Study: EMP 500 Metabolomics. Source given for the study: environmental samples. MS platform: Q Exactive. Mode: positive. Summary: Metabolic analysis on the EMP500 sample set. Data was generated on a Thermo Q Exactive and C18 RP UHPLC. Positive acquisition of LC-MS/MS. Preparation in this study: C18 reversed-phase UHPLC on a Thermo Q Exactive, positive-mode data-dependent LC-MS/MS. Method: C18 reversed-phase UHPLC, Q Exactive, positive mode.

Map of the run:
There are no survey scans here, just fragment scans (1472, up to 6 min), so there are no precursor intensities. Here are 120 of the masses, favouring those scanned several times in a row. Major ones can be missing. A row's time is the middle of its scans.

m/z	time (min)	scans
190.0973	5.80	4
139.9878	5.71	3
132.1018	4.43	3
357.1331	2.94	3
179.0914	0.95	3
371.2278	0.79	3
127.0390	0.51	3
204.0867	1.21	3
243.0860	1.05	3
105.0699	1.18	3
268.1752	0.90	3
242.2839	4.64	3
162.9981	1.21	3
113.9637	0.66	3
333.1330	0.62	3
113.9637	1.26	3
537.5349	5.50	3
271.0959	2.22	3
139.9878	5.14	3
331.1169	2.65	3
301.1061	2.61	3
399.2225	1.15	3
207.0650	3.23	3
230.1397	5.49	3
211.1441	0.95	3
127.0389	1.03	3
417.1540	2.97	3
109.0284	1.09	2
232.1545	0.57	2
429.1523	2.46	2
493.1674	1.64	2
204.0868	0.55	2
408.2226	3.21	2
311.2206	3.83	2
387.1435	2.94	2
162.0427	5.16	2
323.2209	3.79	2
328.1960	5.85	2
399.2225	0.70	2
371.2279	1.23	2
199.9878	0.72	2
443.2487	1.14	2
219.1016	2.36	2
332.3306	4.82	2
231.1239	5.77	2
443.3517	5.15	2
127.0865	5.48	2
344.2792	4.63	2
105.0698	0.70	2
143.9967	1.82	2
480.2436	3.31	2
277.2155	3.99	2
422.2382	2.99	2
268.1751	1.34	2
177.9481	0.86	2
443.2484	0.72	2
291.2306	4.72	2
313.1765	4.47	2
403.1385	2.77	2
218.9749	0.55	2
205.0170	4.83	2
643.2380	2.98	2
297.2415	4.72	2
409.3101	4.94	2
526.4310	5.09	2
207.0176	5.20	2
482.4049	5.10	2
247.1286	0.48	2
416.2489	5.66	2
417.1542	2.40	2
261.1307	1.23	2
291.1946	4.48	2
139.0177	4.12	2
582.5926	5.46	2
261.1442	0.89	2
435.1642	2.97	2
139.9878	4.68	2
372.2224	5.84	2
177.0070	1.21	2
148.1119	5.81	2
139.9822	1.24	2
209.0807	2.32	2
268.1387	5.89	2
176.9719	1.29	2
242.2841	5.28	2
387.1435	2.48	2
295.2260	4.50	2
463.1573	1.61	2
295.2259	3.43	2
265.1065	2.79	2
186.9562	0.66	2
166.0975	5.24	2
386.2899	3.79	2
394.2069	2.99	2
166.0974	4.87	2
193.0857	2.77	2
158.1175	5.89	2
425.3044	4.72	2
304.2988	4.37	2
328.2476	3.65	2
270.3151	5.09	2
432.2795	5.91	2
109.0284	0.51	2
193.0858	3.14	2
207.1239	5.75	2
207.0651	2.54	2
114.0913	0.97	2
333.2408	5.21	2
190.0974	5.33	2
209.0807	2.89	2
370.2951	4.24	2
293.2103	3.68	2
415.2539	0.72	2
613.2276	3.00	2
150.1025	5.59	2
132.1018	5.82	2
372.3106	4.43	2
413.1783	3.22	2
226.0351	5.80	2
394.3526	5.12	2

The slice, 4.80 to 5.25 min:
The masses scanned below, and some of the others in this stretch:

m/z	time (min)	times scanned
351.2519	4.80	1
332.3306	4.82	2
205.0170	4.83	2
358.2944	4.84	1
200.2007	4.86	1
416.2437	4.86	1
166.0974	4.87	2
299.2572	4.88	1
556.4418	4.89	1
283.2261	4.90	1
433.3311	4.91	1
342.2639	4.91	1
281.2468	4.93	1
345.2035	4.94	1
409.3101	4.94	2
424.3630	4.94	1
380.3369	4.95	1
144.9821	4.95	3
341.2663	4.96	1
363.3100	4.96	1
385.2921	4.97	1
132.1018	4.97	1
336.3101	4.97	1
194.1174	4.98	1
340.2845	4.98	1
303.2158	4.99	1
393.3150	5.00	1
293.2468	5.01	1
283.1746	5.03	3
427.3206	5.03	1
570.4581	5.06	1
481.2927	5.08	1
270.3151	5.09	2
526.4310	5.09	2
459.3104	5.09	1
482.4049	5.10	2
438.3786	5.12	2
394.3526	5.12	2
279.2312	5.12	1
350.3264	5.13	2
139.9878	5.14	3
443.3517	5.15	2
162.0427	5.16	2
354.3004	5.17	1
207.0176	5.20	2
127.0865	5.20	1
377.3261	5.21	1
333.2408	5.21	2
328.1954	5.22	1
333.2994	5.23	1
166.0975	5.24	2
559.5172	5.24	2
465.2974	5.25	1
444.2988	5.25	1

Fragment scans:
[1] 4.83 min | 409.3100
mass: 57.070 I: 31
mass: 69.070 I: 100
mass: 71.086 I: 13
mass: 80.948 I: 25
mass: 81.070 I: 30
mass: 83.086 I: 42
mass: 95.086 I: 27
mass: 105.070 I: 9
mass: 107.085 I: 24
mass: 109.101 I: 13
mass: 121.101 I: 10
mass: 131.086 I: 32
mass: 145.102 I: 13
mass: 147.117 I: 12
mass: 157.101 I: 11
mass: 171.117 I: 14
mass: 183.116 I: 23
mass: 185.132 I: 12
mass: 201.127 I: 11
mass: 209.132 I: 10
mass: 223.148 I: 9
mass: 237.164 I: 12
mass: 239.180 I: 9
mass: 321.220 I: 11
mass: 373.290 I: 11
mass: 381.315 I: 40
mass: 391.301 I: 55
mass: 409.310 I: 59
Peaks explained: 391.301 C28H39O+, 381.315 C27H41O+, 131.086 C10H11+, 83.086 C6H11+, 69.070 C5H9+, 57.070 C4H9+. The ion is C28H41O2+. (p = 0.92)

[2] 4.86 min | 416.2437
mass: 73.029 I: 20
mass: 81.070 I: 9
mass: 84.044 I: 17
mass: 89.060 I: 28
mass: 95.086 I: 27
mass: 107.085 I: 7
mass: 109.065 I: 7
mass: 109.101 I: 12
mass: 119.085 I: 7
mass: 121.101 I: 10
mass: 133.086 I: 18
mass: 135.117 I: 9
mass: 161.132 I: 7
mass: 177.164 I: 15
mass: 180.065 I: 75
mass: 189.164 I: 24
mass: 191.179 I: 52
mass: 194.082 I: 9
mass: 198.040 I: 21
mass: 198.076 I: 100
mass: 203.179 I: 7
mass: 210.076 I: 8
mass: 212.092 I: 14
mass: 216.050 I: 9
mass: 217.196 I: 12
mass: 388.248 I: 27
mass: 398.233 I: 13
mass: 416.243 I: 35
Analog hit: a known compound | CC=CC1C(C)=CC2CCC(C)CC2C1(C)C(=O)c1c(O)c(CO)n(C)c1O | [M+H]+ | delta +27.9949 | +CO. (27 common, 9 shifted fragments) Ion C24H34NO5+, neutral C24H33NO5. The scaffold is a hypothesis.

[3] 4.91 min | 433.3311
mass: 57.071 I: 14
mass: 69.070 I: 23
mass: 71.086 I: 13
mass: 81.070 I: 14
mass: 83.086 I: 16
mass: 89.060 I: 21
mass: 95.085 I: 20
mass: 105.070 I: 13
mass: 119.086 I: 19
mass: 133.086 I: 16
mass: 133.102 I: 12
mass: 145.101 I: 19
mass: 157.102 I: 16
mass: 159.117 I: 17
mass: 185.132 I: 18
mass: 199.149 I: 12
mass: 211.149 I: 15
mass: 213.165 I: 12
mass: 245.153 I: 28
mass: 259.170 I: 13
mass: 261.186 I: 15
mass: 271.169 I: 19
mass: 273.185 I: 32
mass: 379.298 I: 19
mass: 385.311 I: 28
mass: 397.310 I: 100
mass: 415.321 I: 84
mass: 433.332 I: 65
Assigned product ions: 415.321 C27H43O3+, 397.310 C27H41O2+. The ion is C27H45O4+. (p = 0.98)

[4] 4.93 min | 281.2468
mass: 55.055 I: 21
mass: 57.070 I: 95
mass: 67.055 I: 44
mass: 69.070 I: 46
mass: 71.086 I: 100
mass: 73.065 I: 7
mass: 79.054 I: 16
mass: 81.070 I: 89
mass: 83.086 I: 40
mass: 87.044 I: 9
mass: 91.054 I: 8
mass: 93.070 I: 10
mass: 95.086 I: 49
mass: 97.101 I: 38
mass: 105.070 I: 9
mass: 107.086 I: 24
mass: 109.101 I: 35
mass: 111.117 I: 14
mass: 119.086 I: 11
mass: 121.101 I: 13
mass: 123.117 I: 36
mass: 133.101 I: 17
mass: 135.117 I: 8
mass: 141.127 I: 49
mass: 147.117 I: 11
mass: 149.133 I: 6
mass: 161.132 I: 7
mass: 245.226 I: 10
Peaks explained: 141.127 C9H17O+, 95.086 C7H11+, 81.070 C6H9+, 71.086 C5H11+, 69.070 C5H9+, 57.070 C4H9+. The ion is C18H33O2+. (p = 1.00) Likely class: Fatty Acyls.

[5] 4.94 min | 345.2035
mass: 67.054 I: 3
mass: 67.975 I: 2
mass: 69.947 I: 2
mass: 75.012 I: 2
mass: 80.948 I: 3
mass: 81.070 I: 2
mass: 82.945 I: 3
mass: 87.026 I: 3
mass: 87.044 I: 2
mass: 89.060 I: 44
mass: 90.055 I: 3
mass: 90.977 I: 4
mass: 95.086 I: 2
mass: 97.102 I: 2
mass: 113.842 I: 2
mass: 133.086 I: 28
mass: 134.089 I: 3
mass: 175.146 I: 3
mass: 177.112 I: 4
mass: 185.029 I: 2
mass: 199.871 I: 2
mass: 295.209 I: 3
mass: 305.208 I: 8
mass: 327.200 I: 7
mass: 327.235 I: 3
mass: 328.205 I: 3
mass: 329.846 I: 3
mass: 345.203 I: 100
Fragment formulas: 95.086 C7H11+, 67.054 C5H7+. Ion formula probably C19H30NaO4+. (p = 0.68).
Candidates for C19H30O4 [M+Na]+, with the chance of each: Rapanone, CCCCCCCCCCCCCC1=C(O)C(=O)C=C(O)C1=O (0.15); not listed (0.85)

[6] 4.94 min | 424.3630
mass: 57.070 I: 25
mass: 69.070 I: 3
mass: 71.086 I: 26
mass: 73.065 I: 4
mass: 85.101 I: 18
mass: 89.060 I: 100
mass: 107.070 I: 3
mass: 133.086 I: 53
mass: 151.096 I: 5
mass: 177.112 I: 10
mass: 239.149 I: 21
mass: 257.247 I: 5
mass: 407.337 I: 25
Mass differences fit NH3 to 407.337. [M+NH4]+ of C22H46O6; a weak lead is Laureth-5, CCCCCCCCCCCCOCCOCCOCCOCCOCCO or something close to it. (p = 0.69) Likely class: Organooxygen compounds.

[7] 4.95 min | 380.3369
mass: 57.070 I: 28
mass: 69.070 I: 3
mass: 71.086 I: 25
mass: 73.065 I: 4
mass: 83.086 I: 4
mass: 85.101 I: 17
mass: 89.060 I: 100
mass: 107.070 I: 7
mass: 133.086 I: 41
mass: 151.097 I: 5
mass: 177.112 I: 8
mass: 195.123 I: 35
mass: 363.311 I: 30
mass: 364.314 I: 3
Mass differences fit NH3 to 363.311. [M+NH4]+ of C20H42O5; probably 3,6,9,12-Tetraoxatetracosan-1-ol, CCCCCCCCCCCCOCCOCCOCCOCCO or a near isomer. (p = 0.80) Likely class: Organooxygen compounds.

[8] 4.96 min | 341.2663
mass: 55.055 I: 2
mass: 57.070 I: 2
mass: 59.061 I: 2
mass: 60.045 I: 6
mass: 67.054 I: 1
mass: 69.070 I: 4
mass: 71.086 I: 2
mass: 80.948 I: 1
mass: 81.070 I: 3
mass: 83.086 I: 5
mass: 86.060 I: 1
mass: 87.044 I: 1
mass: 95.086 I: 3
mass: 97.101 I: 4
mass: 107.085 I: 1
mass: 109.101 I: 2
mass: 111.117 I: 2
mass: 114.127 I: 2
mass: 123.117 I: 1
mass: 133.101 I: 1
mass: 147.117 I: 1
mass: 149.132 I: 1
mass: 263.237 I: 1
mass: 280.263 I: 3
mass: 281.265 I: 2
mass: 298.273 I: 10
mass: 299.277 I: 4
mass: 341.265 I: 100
The ion is C18H38NaO4+. (p = 0.95) Likely class: Organooxygen compounds. This ion alone may not settle the call.

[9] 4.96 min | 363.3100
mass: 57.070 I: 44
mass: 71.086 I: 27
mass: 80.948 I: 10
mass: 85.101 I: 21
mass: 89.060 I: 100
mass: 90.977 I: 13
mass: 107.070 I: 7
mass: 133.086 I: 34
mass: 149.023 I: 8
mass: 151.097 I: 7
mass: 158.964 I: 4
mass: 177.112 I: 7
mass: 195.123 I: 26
Comes out with scan 7, and the two masses fit one molecule, C20H42O5, as [M+NH4]+ there and [M+H]+ here. C20H42O5, [M+H]+: 3,6,9,12-Tetraoxatetracosan-1-ol or an isomer (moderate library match). CCCCCCCCCCCCOCCOCCOCCOCCO The spectrum does not place double bonds or branches.

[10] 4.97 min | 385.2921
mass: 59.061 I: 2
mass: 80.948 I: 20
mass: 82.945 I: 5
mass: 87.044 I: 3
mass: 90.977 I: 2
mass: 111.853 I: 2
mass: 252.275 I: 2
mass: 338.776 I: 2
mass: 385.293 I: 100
Elutes with scan 7, and the two masses fit one molecule, C20H42O5, as [M+NH4]+ there and [M+Na]+ here. The ion is then C20H42NaO5+.

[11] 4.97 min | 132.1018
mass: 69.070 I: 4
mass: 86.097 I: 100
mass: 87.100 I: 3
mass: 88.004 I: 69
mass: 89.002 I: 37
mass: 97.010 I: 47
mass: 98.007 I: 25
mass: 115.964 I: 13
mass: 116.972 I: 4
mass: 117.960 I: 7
Mass differences fit CH2O2 to 86.097. Likely formula C6H13NO2 ([M+H]+, ion C6H14NO2+). Some main peaks are unassigned, so the spectrum may be mixed.

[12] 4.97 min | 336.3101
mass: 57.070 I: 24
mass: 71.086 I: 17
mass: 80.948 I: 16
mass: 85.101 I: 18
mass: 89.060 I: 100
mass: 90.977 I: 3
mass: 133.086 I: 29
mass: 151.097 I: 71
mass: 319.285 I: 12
Mass differences fit NH3 to 319.285. [M+NH4]+ of C18H38O4; a weak lead is Triethylene Glycol Monododecyl Ether, CCCCCCCCCCCCOCCOCCOCCO or something close to it. (p = 0.56) Likely class: Organooxygen compounds.

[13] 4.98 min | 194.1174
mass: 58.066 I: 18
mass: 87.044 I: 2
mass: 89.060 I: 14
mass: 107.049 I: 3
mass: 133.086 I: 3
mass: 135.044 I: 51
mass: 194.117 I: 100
The ion is C11H16NO2+. (p = 1.00).
Candidates for C11H16NO2 [M]+, with the chance of each: (4-carboxyphenyl)methyl-trimethylazanium, C[N+](C)(C)Cc1ccc(C(=O)O)cc1 (0.41); not listed (0.59)

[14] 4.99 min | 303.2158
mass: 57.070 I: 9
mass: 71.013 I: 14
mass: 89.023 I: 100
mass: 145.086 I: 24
Fragment formulas: 145.086 C7H13O3+, 89.023 C3H5O3+, 71.013 C3H3O2+. [M+H]+ of C16H30O5; best candidate, uncertain: dibutyl 2-butoxybutanedioate, CCCCOC(=O)CC(OCCCC)C(=O)OCCCC. (p = 0.60).
Candidates for C16H30O5 [M+H]+, with the chance of each: dibutyl 2-butoxybutanedioate, CCCCOC(=O)CC(OCCCC)C(=O)OCCCC (0.60); bis(2-methylpropyl) 2-(2-methylpropoxy)butanedioate, CC(C)COC(=O)CC(OCC(C)C)C(=O)OCC(C)C (0.09); not listed (0.31)

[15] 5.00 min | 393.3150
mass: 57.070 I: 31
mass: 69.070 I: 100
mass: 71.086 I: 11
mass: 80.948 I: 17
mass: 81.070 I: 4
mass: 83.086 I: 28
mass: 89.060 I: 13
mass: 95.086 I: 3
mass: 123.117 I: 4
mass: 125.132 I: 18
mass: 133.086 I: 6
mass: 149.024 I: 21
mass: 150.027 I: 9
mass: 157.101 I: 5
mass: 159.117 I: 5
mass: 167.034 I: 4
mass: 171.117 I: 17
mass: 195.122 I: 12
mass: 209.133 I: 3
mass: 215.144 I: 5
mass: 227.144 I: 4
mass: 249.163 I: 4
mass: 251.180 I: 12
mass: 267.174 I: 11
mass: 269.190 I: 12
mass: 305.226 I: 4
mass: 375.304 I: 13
Fragment formulas: 83.086 C6H11+, 69.070 C5H9+, 57.070 C4H9+. The ion is C28H41O+. (p = 0.93) Likely class: Steroids and steroid derivatives.

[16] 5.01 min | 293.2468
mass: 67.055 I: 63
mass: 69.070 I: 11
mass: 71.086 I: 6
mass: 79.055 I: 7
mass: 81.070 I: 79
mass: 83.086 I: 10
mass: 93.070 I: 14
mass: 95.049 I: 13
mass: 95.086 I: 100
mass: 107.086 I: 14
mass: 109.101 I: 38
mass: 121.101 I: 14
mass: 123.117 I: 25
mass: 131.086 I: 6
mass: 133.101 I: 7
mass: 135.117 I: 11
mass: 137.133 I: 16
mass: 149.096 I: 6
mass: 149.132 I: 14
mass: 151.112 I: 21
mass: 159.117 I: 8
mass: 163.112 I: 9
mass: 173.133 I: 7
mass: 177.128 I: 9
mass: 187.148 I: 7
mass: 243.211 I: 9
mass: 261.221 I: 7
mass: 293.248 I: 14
Tentatively the lipid FA 18:3 methyl ester (C19H32O2, [M+H]+). (p = 0.59)

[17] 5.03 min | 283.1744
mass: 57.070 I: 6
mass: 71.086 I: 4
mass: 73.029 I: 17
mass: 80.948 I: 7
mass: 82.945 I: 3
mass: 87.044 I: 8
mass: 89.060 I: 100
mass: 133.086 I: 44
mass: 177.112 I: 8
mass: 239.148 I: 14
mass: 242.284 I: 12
Formula C12H26O7, ion [M+H]+. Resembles Hexaethylene glycol (C(CO)OCCOCCOCCOCCOCCO) but not peak for peak; possibly an isomer. Compound class: Organic oxygen compounds > Organooxygen compounds.

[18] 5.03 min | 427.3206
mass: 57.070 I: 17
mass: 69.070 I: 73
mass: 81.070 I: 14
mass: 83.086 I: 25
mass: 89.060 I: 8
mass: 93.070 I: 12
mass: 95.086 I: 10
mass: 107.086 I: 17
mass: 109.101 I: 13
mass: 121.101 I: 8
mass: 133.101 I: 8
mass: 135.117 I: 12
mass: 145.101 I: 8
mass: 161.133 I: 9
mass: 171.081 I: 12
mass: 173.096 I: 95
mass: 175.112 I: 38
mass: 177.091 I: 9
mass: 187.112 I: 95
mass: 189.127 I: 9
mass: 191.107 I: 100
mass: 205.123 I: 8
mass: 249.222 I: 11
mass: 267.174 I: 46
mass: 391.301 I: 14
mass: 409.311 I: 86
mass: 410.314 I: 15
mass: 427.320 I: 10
Peaks explained: 409.311 C28H41O2+, 267.174 C19H23O+, 191.107 C12H15O2+, 187.112 C13H15O+, 173.096 C12H13O+, 69.070 C5H9+. The ion is C28H43O3+. (p = 1.00)

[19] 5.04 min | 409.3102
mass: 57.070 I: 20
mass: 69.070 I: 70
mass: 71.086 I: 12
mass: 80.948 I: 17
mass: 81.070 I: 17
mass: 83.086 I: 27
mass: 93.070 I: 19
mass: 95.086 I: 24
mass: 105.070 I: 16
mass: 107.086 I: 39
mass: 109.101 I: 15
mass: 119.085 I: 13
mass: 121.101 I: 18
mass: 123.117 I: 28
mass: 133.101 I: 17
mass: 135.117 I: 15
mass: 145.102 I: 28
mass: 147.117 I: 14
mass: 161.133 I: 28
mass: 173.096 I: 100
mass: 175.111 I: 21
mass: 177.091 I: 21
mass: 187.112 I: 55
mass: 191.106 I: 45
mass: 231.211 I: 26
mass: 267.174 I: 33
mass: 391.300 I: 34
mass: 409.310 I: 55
The ion is C28H41O2+. (p = 1.00) Likely class: Steroids and steroid derivatives.

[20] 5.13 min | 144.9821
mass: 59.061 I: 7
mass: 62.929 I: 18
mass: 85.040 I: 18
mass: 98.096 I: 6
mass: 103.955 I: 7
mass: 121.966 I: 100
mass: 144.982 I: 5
Reads as inorganic or metal-containing ion. A better scan would help confirm this. (p = 0.74)

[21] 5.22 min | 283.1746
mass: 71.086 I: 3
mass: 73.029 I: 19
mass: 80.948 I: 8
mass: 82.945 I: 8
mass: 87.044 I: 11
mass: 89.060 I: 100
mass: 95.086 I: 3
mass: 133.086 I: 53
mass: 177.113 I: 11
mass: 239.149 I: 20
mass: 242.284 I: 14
Level 3: C12H26O7 | [M+H]+ | Hexaethylene glycol or isomer | OCCOCCOCCOCCOCCOCCO. Belongs to Organooxygen compounds.

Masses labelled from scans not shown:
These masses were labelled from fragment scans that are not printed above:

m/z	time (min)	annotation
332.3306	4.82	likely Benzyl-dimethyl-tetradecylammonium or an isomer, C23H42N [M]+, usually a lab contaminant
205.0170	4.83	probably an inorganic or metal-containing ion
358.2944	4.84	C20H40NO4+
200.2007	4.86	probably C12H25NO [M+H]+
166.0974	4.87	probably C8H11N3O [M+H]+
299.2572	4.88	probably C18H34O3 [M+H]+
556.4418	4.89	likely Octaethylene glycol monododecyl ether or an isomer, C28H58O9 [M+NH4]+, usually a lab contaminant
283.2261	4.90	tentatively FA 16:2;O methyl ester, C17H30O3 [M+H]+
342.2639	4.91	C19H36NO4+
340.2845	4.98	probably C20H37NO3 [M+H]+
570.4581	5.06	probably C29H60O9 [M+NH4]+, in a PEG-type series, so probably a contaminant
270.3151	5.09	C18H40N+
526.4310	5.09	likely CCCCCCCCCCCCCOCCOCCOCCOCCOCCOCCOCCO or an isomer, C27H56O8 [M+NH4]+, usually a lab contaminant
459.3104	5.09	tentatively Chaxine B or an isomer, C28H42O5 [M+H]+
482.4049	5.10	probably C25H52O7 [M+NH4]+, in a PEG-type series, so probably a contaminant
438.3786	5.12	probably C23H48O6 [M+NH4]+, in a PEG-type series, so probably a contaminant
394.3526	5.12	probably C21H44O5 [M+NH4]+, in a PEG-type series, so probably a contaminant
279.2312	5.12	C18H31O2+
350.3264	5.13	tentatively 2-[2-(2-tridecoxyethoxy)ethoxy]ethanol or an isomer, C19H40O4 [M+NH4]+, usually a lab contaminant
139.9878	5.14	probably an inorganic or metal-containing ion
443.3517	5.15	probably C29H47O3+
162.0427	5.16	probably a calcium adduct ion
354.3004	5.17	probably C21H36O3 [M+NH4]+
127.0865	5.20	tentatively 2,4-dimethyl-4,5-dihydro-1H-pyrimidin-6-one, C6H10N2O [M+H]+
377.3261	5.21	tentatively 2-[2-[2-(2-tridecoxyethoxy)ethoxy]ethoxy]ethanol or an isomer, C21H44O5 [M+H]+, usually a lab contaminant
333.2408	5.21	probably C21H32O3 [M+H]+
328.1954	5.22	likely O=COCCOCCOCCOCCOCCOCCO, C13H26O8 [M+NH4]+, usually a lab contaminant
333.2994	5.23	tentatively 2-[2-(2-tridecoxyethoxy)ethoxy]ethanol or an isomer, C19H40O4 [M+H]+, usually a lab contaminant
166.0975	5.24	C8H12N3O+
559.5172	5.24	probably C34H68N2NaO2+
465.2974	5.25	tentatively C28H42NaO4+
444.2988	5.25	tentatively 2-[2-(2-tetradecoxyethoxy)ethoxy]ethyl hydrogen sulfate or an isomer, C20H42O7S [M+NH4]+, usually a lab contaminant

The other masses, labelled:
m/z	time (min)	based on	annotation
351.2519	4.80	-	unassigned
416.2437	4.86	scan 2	probably C24H33NO5 [M+H]+
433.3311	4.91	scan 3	C27H45O4+
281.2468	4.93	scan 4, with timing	probably [M+H-H2O]+ of the molecule that gives 299.2572 (C18H34O3)
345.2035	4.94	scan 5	tentatively C19H30NaO4+
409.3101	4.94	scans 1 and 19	C28H41O2+
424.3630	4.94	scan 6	tentatively Laureth-5 or an isomer, C22H46O6 [M+NH4]+, usually a lab contaminant
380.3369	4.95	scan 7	likely 3,6,9,12-Tetraoxatetracosan-1-ol or an isomer, C20H42O5 [M+NH4]+, usually a lab contaminant
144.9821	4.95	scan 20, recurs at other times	probably an inorganic or metal-containing ion (perhaps background, or a peak's tail)
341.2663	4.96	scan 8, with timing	probably [M+Na]+ of the molecule that gives 336.3101 (tentatively Triethylene Glycol Monododecyl Ether or an isomer), usually a lab contaminant
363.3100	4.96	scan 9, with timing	probably [M+H]+ of the molecule that gives 380.3369 (likely 3,6,9,12-Tetraoxatetracosan-1-ol or an isomer), usually a lab contaminant
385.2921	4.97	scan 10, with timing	probably [M+Na]+ of the molecule that gives 380.3369 (likely 3,6,9,12-Tetraoxatetracosan-1-ol or an isomer), usually a lab contaminant
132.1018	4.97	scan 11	probably C6H13NO2 [M+H]+ (the spectrum may be mixed)
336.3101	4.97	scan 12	tentatively Triethylene Glycol Monododecyl Ether or an isomer, C18H38O4 [M+NH4]+, usually a lab contaminant
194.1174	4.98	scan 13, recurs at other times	C11H16NO2+ (perhaps background, or a peak's tail)
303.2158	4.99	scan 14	tentatively dibutyl 2-butoxybutanedioate, C16H30O5 [M+H]+, usually a lab contaminant
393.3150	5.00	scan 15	C28H41O+
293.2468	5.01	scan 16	tentatively FA 18:3 methyl ester, C19H32O2 [M+H]+
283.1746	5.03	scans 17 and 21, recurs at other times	tentatively Hexaethylene glycol or an isomer, C12H26O7 [M+H]+, usually a lab contaminant (perhaps background, or a peak's tail)
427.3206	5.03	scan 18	C28H43O3+
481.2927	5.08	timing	probably [M+Na]+ of the molecule that gives 459.3104 (tentatively Chaxine B or an isomer)
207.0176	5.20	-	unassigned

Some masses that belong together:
- At 4.88 min, 2 masses probably come from one molecule, C18H34O3: 299.2572 [M+H]+ and 281.2468 [M+H-H2O]+.
- At 4.95 min, 3 masses probably come from one molecule, likely 3,6,9,12-Tetraoxatetracosan-1-ol or an isomer (C20H42O5), usually a lab contaminant: 380.3369 [M+NH4]+, 363.3100 [M+H]+ and 385.2921 [M+Na]+.
- At 4.97 min, 2 masses probably come from one molecule, tentatively Triethylene Glycol Monododecyl Ether or an isomer (C18H38O4), usually a lab contaminant: 336.3101 [M+NH4]+ and 341.2663 [M+Na]+.
- At 5.09 min, 2 masses probably come from one molecule, tentatively Chaxine B or an isomer (C28H42O5): 459.3104 [M+H]+ and 481.2927 [M+Na]+.